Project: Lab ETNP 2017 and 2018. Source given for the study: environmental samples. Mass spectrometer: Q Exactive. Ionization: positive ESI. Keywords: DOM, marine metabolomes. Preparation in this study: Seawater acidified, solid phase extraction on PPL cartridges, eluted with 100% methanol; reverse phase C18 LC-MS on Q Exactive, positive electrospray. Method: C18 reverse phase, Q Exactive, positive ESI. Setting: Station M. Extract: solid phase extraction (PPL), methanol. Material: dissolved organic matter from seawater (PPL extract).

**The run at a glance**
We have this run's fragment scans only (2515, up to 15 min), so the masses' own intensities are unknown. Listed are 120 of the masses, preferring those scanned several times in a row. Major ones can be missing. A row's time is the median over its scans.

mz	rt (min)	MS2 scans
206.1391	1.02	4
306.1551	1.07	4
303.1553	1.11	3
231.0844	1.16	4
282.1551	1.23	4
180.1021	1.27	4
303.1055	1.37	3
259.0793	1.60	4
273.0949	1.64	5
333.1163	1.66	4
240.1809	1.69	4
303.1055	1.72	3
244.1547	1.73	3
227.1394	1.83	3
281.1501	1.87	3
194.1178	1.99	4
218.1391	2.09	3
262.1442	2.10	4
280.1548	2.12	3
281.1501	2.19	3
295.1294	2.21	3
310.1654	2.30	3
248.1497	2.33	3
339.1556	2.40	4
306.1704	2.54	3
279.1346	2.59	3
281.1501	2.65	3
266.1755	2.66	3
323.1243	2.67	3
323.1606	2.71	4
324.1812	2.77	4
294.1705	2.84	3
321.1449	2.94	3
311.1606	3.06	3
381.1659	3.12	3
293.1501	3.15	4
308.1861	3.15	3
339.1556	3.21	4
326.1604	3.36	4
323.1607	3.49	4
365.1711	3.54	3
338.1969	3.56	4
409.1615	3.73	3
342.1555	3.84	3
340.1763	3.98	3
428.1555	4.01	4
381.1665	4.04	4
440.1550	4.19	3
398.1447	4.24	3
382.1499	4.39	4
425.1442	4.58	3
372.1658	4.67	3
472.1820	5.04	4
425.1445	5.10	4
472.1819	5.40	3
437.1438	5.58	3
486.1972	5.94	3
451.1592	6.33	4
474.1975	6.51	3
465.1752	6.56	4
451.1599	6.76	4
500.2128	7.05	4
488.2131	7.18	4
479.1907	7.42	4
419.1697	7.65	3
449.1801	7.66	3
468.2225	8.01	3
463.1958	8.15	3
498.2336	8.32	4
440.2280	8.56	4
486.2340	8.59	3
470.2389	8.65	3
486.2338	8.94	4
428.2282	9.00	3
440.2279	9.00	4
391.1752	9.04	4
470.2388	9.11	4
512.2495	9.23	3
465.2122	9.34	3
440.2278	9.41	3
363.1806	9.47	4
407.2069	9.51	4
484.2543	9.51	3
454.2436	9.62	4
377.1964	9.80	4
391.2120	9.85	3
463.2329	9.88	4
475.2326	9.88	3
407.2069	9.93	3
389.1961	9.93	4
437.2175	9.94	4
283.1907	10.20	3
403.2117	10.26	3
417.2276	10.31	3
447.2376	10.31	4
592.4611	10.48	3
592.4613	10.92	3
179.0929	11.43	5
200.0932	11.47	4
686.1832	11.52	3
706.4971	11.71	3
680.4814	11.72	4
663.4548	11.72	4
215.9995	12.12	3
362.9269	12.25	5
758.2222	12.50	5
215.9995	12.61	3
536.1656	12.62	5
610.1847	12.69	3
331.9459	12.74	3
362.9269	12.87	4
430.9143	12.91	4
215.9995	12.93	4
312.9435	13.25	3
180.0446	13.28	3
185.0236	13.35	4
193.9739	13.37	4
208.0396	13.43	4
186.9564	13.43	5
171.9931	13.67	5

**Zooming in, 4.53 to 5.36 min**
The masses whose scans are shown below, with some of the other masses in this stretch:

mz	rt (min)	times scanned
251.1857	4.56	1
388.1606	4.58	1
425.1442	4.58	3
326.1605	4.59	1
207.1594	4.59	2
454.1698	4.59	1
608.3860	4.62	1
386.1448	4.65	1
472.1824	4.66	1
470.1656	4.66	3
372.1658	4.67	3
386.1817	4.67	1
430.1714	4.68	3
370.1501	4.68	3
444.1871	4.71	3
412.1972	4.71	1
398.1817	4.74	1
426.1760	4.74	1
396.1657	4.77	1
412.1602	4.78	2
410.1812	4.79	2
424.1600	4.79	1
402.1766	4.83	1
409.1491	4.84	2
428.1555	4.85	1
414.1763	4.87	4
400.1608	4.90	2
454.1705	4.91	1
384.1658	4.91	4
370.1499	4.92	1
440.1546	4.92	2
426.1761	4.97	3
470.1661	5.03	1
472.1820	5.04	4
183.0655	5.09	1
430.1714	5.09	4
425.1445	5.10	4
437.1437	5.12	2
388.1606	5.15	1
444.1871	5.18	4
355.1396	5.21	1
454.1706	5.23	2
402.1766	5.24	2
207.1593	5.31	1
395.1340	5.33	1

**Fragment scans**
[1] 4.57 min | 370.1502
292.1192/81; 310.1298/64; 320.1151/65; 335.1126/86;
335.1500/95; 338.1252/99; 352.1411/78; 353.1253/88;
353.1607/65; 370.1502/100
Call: Composition C17H24NO8+; not identified further. Estimated probability 0.99.
Annotated peaks:
- 370.1502 C17H24NO8+ (precursor)
- 338.1252 C16H20NO7+
- 335.1126 C17H19O7+
- 310.1298 C15H20NO6+
- 292.1192 C15H18NO5+

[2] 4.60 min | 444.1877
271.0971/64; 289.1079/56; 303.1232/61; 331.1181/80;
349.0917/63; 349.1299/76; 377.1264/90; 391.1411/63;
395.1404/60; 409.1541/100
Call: C20H30NO10+; most likely C20H26O10 as [M+NH4]+. No structure assigned. Estimated probability 0.98.
Annotated peaks:
- 349.1299 C18H21O7+
- 349.0917 C17H17O8+
- 331.1181 C18H19O6+
- 303.1232 C17H19O5+

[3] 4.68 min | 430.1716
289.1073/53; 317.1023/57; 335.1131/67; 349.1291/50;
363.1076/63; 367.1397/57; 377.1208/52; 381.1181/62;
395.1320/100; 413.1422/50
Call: C19H28NO10+; most likely C19H24O10 as [M+NH4]+. No structure assigned. Estimated probability 0.96.
Annotated peaks:
- 381.1181 C18H21O9+
- 367.1397 C18H23O8+
- 363.1076 C18H19O8+
- 349.1291 C18H21O7+
- 335.1131 C17H19O7+
- 317.1023 C17H17O6+
- 289.1073 C16H17O5+

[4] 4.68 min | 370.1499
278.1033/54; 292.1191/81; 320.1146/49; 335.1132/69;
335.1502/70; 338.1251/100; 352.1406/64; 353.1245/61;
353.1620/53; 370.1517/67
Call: Composition C17H24NO8+; not identified further. Estimated probability 0.97.
Annotated peaks:
- 370.1517 C17H24NO8+ (precursor)
- 353.1245 C17H21O8+
- 352.1406 C17H22NO7+
- 338.1251 C16H20NO7+
- 335.1132 C17H19O7+
- 320.1146 C16H18NO6+
- 292.1191 C15H18NO5+
- 278.1033 C14H16NO5+

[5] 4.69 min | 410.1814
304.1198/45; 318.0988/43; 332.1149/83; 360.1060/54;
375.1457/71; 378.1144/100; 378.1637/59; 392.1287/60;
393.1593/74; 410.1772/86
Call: Composition C20H28NO8+; not identified further.

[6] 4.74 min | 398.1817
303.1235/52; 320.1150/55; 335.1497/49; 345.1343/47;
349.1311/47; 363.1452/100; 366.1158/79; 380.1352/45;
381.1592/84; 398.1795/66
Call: Composition C19H28NO8+; not identified further.

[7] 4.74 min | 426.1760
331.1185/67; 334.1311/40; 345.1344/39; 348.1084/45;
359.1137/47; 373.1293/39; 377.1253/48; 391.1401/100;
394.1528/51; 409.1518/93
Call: Composition C20H28NO9+; not identified further. Estimated probability 0.98.
Annotated peaks:
- 391.1401 C20H23O8+
- 373.1293 C20H21O7+
- 359.1137 C19H19O7+
- 348.1084 C17H18NO7+
- 345.1344 C19H21O6+
- 331.1185 C18H19O6+

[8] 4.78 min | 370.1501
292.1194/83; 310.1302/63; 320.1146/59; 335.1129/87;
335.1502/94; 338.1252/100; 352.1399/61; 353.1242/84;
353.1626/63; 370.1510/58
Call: Composition C17H24NO8+; not identified further. Estimated probability 0.99.
Annotated peaks:
- 370.1510 C17H24NO8+ (precursor)
- 353.1242 C17H21O8+
- 352.1399 C17H22NO7+
- 338.1252 C16H20NO7+
- 335.1129 C17H19O7+
- 320.1146 C16H18NO6+
- 310.1302 C15H20NO6+
- 292.1194 C15H18NO5+

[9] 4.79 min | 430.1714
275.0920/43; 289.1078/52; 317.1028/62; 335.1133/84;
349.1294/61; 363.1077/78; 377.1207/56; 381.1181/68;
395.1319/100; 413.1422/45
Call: Composition C19H28NO10+; not identified further. Estimated probability 1.00.
Annotated peaks:
- 381.1181 C18H21O9+
- 363.1077 C18H19O8+
- 349.1294 C18H21O7+
- 335.1133 C17H19O7+
- 317.1028 C17H17O6+
- 289.1078 C16H17O5+

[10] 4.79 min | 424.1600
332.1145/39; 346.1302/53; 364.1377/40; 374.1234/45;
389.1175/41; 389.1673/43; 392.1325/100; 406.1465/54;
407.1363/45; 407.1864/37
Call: Best ion formula, uncertain: C20H26NO9+. This ion alone may not settle the call.

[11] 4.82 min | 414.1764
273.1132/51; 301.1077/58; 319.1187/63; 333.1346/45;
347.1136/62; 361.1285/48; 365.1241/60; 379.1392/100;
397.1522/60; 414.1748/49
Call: C19H28NO9+; most likely C19H24O9 as [M+NH4]+. No structure assigned. Estimated probability 0.94.
Annotated peaks:
- 414.1748 C19H28NO9+ (precursor)
- 379.1392 C19H23O8+
- 365.1241 C18H21O8+
- 361.1285 C19H21O7+
- 347.1136 C18H19O7+
- 333.1346 C18H21O6+
- 319.1187 C17H19O6+
- 301.1077 C17H17O5+
- 273.1132 C16H17O4+

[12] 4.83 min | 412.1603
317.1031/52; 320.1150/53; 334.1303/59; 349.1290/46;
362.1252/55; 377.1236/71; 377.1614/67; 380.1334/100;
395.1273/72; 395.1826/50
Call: Composition C19H26NO9+; not identified further. This ion alone may not settle the call. Estimated probability 0.95.
Annotated peaks:
- 380.1334 C18H22NO8+
- 377.1236 C19H21O8+
- 362.1252 C18H20NO7+
- 349.1290 C18H21O7+
- 334.1303 C17H20NO6+
- 317.1031 C17H17O6+

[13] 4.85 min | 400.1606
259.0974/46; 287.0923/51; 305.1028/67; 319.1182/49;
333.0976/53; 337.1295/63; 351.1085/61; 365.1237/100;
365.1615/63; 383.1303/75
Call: Composition C18H26NO9+; not identified further. Estimated probability 1.00.
Annotated peaks:
- 365.1237 C18H21O8+
- 351.1085 C17H19O8+
- 337.1295 C17H21O7+
- 333.0976 C17H17O7+
- 319.1182 C17H19O6+
- 305.1028 C16H17O6+
- 287.0923 C16H15O5+
- 259.0974 C15H15O4+

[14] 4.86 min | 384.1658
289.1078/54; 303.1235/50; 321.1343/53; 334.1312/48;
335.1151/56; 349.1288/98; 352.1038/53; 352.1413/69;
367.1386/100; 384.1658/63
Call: Composition C18H26NO8+; not identified further. Estimated probability 0.93.
Annotated peaks:
- 384.1658 C18H26NO8+ (precursor)
- 367.1386 C18H23O8+
- 349.1288 C18H21O7+
- 321.1343 C17H21O6+
- 303.1235 C17H19O5+
- 289.1078 C16H17O5+

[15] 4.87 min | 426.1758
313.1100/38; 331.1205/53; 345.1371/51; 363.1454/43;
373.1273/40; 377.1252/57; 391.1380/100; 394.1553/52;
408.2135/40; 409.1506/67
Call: Composition C20H28NO9+; not identified further. This ion alone may not settle the call.

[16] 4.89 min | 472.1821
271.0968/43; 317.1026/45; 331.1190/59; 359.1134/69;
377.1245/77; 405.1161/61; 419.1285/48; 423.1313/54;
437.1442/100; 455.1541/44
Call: C21H30NO11+; most likely C21H26O11 as [M+NH4]+. No structure assigned. Estimated probability 0.96.
Annotated peaks:
- 455.1541 C21H27O11+
- 437.1442 C21H25O10+
- 377.1245 C19H21O8+
- 359.1134 C19H19O7+
- 331.1190 C18H19O6+

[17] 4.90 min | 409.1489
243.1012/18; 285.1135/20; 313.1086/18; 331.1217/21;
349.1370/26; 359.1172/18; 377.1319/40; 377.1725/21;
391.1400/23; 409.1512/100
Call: Best ion formula, uncertain: C20H25O9+. This scan alone may not settle the call.

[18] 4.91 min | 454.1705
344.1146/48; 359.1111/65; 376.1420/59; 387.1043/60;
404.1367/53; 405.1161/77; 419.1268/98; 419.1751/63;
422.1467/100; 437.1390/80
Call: Best ion formula, uncertain: C19H29NNaO10+. This ion alone may not settle the call.

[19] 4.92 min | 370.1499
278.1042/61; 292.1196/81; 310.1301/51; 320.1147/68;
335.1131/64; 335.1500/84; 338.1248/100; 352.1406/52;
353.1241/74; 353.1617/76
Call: Composition C17H24NO8+; not identified further. Estimated probability 0.99.
Annotated peaks:
- 353.1241 C17H21O8+
- 352.1406 C17H22NO7+
- 338.1248 C16H20NO7+
- 335.1131 C17H19O7+
- 310.1301 C15H20NO6+

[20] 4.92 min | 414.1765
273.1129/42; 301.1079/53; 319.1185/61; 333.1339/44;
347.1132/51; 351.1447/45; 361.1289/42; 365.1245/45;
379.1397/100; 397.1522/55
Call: Composition C19H28NO9+; not identified further. Estimated probability 1.00.
Annotated peaks:
- 379.1397 C19H23O8+
- 365.1245 C18H21O8+
- 361.1289 C19H21O7+
- 351.1447 C18H23O7+
- 347.1132 C18H19O7+
- 333.1339 C18H21O6+
- 319.1185 C17H19O6+
- 301.1079 C17H17O5+
- 273.1129 C16H17O4+

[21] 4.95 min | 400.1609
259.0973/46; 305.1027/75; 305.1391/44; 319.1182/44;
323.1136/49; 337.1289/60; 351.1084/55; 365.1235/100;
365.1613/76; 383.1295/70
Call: Composition C18H26NO9+; not identified further. Estimated probability 1.00.
Annotated peaks:
- 365.1235 C18H21O8+
- 351.1084 C17H19O8+
- 337.1289 C17H21O7+
- 323.1136 C16H19O7+
- 319.1182 C17H19O6+
- 305.1391 C17H21O5+
- 305.1027 C16H17O6+
- 259.0973 C15H15O4+

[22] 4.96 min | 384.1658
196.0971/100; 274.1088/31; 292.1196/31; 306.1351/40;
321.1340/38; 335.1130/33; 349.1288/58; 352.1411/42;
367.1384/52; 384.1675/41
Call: Composition C18H26NO8+; not identified further. Estimated probability 0.98.
Annotated peaks:
- 384.1675 C18H26NO8+ (precursor)
- 367.1384 C18H23O8+
- 349.1288 C18H21O7+
- 335.1130 C17H19O7+
- 321.1340 C17H21O6+
- 306.1351 C16H20NO5+
- 292.1196 C15H18NO5+
- 274.1088 C15H16NO4+
- 196.0971 C10H14NO3+

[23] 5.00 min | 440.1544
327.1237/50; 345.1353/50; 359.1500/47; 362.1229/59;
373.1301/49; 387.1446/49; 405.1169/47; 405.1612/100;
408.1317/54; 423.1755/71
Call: Mass differences fit H2O + NH3 to 405.1169. No formula scored well. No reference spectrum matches.

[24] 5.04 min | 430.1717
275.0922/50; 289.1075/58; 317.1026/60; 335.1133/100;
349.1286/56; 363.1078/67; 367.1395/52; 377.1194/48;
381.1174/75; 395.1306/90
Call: C19H28NO10+; most likely C19H24O10 as [M+NH4]+. No structure assigned. Estimated probability 0.96.
Annotated peaks:
- 381.1174 C18H21O9+
- 367.1395 C18H23O8+
- 363.1078 C18H19O8+
- 349.1286 C18H21O7+
- 335.1133 C17H19O7+
- 317.1026 C17H17O6+
- 289.1075 C16H17O5+

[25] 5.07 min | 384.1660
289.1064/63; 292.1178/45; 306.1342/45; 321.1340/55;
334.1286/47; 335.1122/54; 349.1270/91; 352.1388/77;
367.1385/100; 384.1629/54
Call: Composition C18H26NO8+; not identified further. Estimated probability 1.00.
Annotated peaks:
- 384.1629 C18H26NO8+ (precursor)
- 367.1385 C18H23O8+
- 352.1388 C17H22NO7+
- 335.1122 C17H19O7+
- 334.1286 C17H20NO6+
- 321.1340 C17H21O6+
- 306.1342 C16H20NO5+
- 292.1178 C15H18NO5+

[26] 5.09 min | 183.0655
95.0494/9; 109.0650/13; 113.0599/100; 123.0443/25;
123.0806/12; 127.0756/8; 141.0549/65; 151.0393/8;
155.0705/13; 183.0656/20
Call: Composition C9H11O4+; not identified further. Estimated probability 0.99.
Annotated peaks:
- 183.0656 C9H11O4+ (precursor)
- 155.0705 C8H11O3+
- 151.0393 C8H7O3+
- 141.0549 C7H9O3+
- 127.0756 C7H11O2+
- 123.0443 C7H7O2+
- 113.0599 C6H9O2+
- 109.0650 C7H9O+
- 95.0494 C6H7O+

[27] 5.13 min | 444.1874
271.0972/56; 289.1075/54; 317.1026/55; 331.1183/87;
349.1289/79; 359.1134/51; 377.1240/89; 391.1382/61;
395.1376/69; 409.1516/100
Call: C20H30NO10+; most likely C20H26O10 as [M+NH4]+. No structure assigned. Estimated probability 0.94.
Annotated peaks:
- 409.1516 C20H25O9+
- 391.1382 C20H23O8+
- 377.1240 C19H21O8+
- 359.1134 C19H19O7+
- 349.1289 C18H21O7+
- 331.1183 C18H19O6+
- 317.1026 C17H17O6+

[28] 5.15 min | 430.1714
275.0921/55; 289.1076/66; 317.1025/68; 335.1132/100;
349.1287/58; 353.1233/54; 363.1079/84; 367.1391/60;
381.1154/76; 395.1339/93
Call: C19H28NO10+; most likely C19H24O10 as [M+NH4]+. No structure assigned. Estimated probability 0.94.
Annotated peaks:
- 395.1339 C19H23O9+
- 367.1391 C18H23O8+
- 363.1079 C18H19O8+
- 353.1233 C17H21O8+
- 349.1287 C18H21O7+
- 335.1132 C17H19O7+
- 317.1025 C17H17O6+
- 289.1076 C16H17O5+

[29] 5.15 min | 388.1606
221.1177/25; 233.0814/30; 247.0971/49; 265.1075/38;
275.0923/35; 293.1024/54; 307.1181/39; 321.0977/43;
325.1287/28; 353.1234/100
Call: C17H26NO9+; most likely C17H22O9 as [M+NH4]+. No structure assigned. Estimated probability 0.97.
Annotated peaks:
- 353.1234 C17H21O8+
- 325.1287 C16H21O7+
- 321.0977 C16H17O7+
- 307.1181 C16H19O6+
- 293.1024 C15H17O6+
- 275.0923 C15H15O5+
- 265.1075 C14H17O5+
- 247.0971 C14H15O4+
- 221.1177 C13H17O3+

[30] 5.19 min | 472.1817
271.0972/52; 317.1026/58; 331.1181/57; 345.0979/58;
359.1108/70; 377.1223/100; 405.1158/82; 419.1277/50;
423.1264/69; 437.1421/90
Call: C21H30NO11+; most likely C21H26O11 as [M+NH4]+. No structure assigned. Estimated probability 0.96.
Annotated peaks:
- 377.1223 C19H21O8+
- 345.0979 C18H17O7+
- 331.1181 C18H19O6+

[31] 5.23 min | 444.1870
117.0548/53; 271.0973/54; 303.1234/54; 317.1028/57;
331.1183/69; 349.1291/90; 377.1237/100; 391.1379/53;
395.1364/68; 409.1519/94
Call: C20H30NO10+; most likely C20H26O10 as [M+NH4]+. No structure assigned. Estimated probability 0.94.
Annotated peaks:
- 391.1379 C20H23O8+
- 377.1237 C19H21O8+
- 349.1291 C18H21O7+
- 331.1183 C18H19O6+
- 317.1028 C17H17O6+
- 303.1234 C17H19O5+
- 117.0548 C5H9O3+

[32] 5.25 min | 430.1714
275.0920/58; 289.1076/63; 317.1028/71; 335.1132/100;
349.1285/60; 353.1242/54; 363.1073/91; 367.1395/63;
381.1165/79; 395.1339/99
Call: C19H28NO10+; most likely C19H24O10 as [M+NH4]+. No structure assigned. Estimated probability 0.94.
Annotated peaks:
- 395.1339 C19H23O9+
- 367.1395 C18H23O8+
- 363.1073 C18H19O8+
- 353.1242 C17H21O8+
- 349.1285 C18H21O7+
- 335.1132 C17H19O7+
- 317.1028 C17H17O6+
- 289.1076 C16H17O5+

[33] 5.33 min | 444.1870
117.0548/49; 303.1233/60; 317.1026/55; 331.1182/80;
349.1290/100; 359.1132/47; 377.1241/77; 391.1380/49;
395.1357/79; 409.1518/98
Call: C20H30NO10+; most likely C20H26O10 as [M+NH4]+. No structure assigned. Estimated probability 0.94.
Annotated peaks:
- 395.1357 C19H23O9+
- 391.1380 C20H23O8+
- 377.1241 C19H21O8+
- 359.1132 C19H19O7+
- 349.1290 C18H21O7+
- 331.1182 C18H19O6+
- 317.1026 C17H17O6+
- 303.1233 C17H19O5+
- 117.0548 C5H9O3+

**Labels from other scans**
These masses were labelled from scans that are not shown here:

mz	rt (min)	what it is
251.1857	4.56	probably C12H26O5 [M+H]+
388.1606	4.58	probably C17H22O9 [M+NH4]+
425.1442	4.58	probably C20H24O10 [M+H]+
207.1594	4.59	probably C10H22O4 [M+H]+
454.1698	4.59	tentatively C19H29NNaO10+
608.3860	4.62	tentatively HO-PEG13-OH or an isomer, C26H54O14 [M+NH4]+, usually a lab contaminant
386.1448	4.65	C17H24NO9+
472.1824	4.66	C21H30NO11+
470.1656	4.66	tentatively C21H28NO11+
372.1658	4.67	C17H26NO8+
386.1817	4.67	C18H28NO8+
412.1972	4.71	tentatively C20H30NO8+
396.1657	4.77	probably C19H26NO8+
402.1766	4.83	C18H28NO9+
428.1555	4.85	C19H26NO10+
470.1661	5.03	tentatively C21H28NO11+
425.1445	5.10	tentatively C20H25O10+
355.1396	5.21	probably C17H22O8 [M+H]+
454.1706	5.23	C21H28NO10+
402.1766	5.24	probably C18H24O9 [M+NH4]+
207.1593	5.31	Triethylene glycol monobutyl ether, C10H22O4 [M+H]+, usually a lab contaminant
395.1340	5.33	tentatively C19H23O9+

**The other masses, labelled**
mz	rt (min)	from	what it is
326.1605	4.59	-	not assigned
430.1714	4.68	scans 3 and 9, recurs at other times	probably C19H24O10 [M+NH4]+ (perhaps background, or a peak's tail)
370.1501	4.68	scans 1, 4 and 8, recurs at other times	C17H24NO8+ (perhaps background, or a peak's tail)
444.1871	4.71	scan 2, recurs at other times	probably C20H26O10 [M+NH4]+ (perhaps background, or a peak's tail)
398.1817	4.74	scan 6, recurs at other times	probably C19H28NO8+ (perhaps background, or a peak's tail)
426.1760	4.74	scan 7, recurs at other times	C20H28NO9+ (perhaps background, or a peak's tail)
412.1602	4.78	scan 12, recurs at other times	probably C19H26NO9+ (perhaps background, or a peak's tail)
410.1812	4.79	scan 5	probably C20H28NO8+
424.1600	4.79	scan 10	tentatively C20H26NO9+
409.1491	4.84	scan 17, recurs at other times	tentatively C20H25O9+ (perhaps background, or a peak's tail)
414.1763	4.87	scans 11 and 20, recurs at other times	probably C19H24O9 [M+NH4]+ (perhaps background, or a peak's tail)
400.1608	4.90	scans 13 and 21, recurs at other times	C18H26NO9+ (perhaps background, or a peak's tail)
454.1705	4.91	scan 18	tentatively C19H29NNaO10+
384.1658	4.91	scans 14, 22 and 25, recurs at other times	C18H26NO8+ (perhaps background, or a peak's tail)
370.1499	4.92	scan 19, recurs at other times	C17H24NO8+ (perhaps background, or a peak's tail)
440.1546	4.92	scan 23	not assigned
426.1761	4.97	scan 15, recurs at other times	probably C20H28NO9+ (perhaps background, or a peak's tail)
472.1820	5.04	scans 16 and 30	probably C21H26O11 [M+NH4]+
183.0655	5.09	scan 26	C9H11O4+
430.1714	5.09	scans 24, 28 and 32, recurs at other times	probably C19H24O10 [M+NH4]+ (perhaps background, or a peak's tail)
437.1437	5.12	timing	probably [M+H-H2O]+ of the molecule that gives 472.1820 (C21H26O11)
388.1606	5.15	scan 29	probably C17H22O9 [M+NH4]+
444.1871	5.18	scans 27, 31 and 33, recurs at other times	probably C20H26O10 [M+NH4]+ (perhaps background, or a peak's tail)

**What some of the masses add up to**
- At 5.04 min, 2 masses probably come from one molecule, C21H26O11: 472.1820 [M+NH4]+ and 437.1437 [M+H-H2O]+.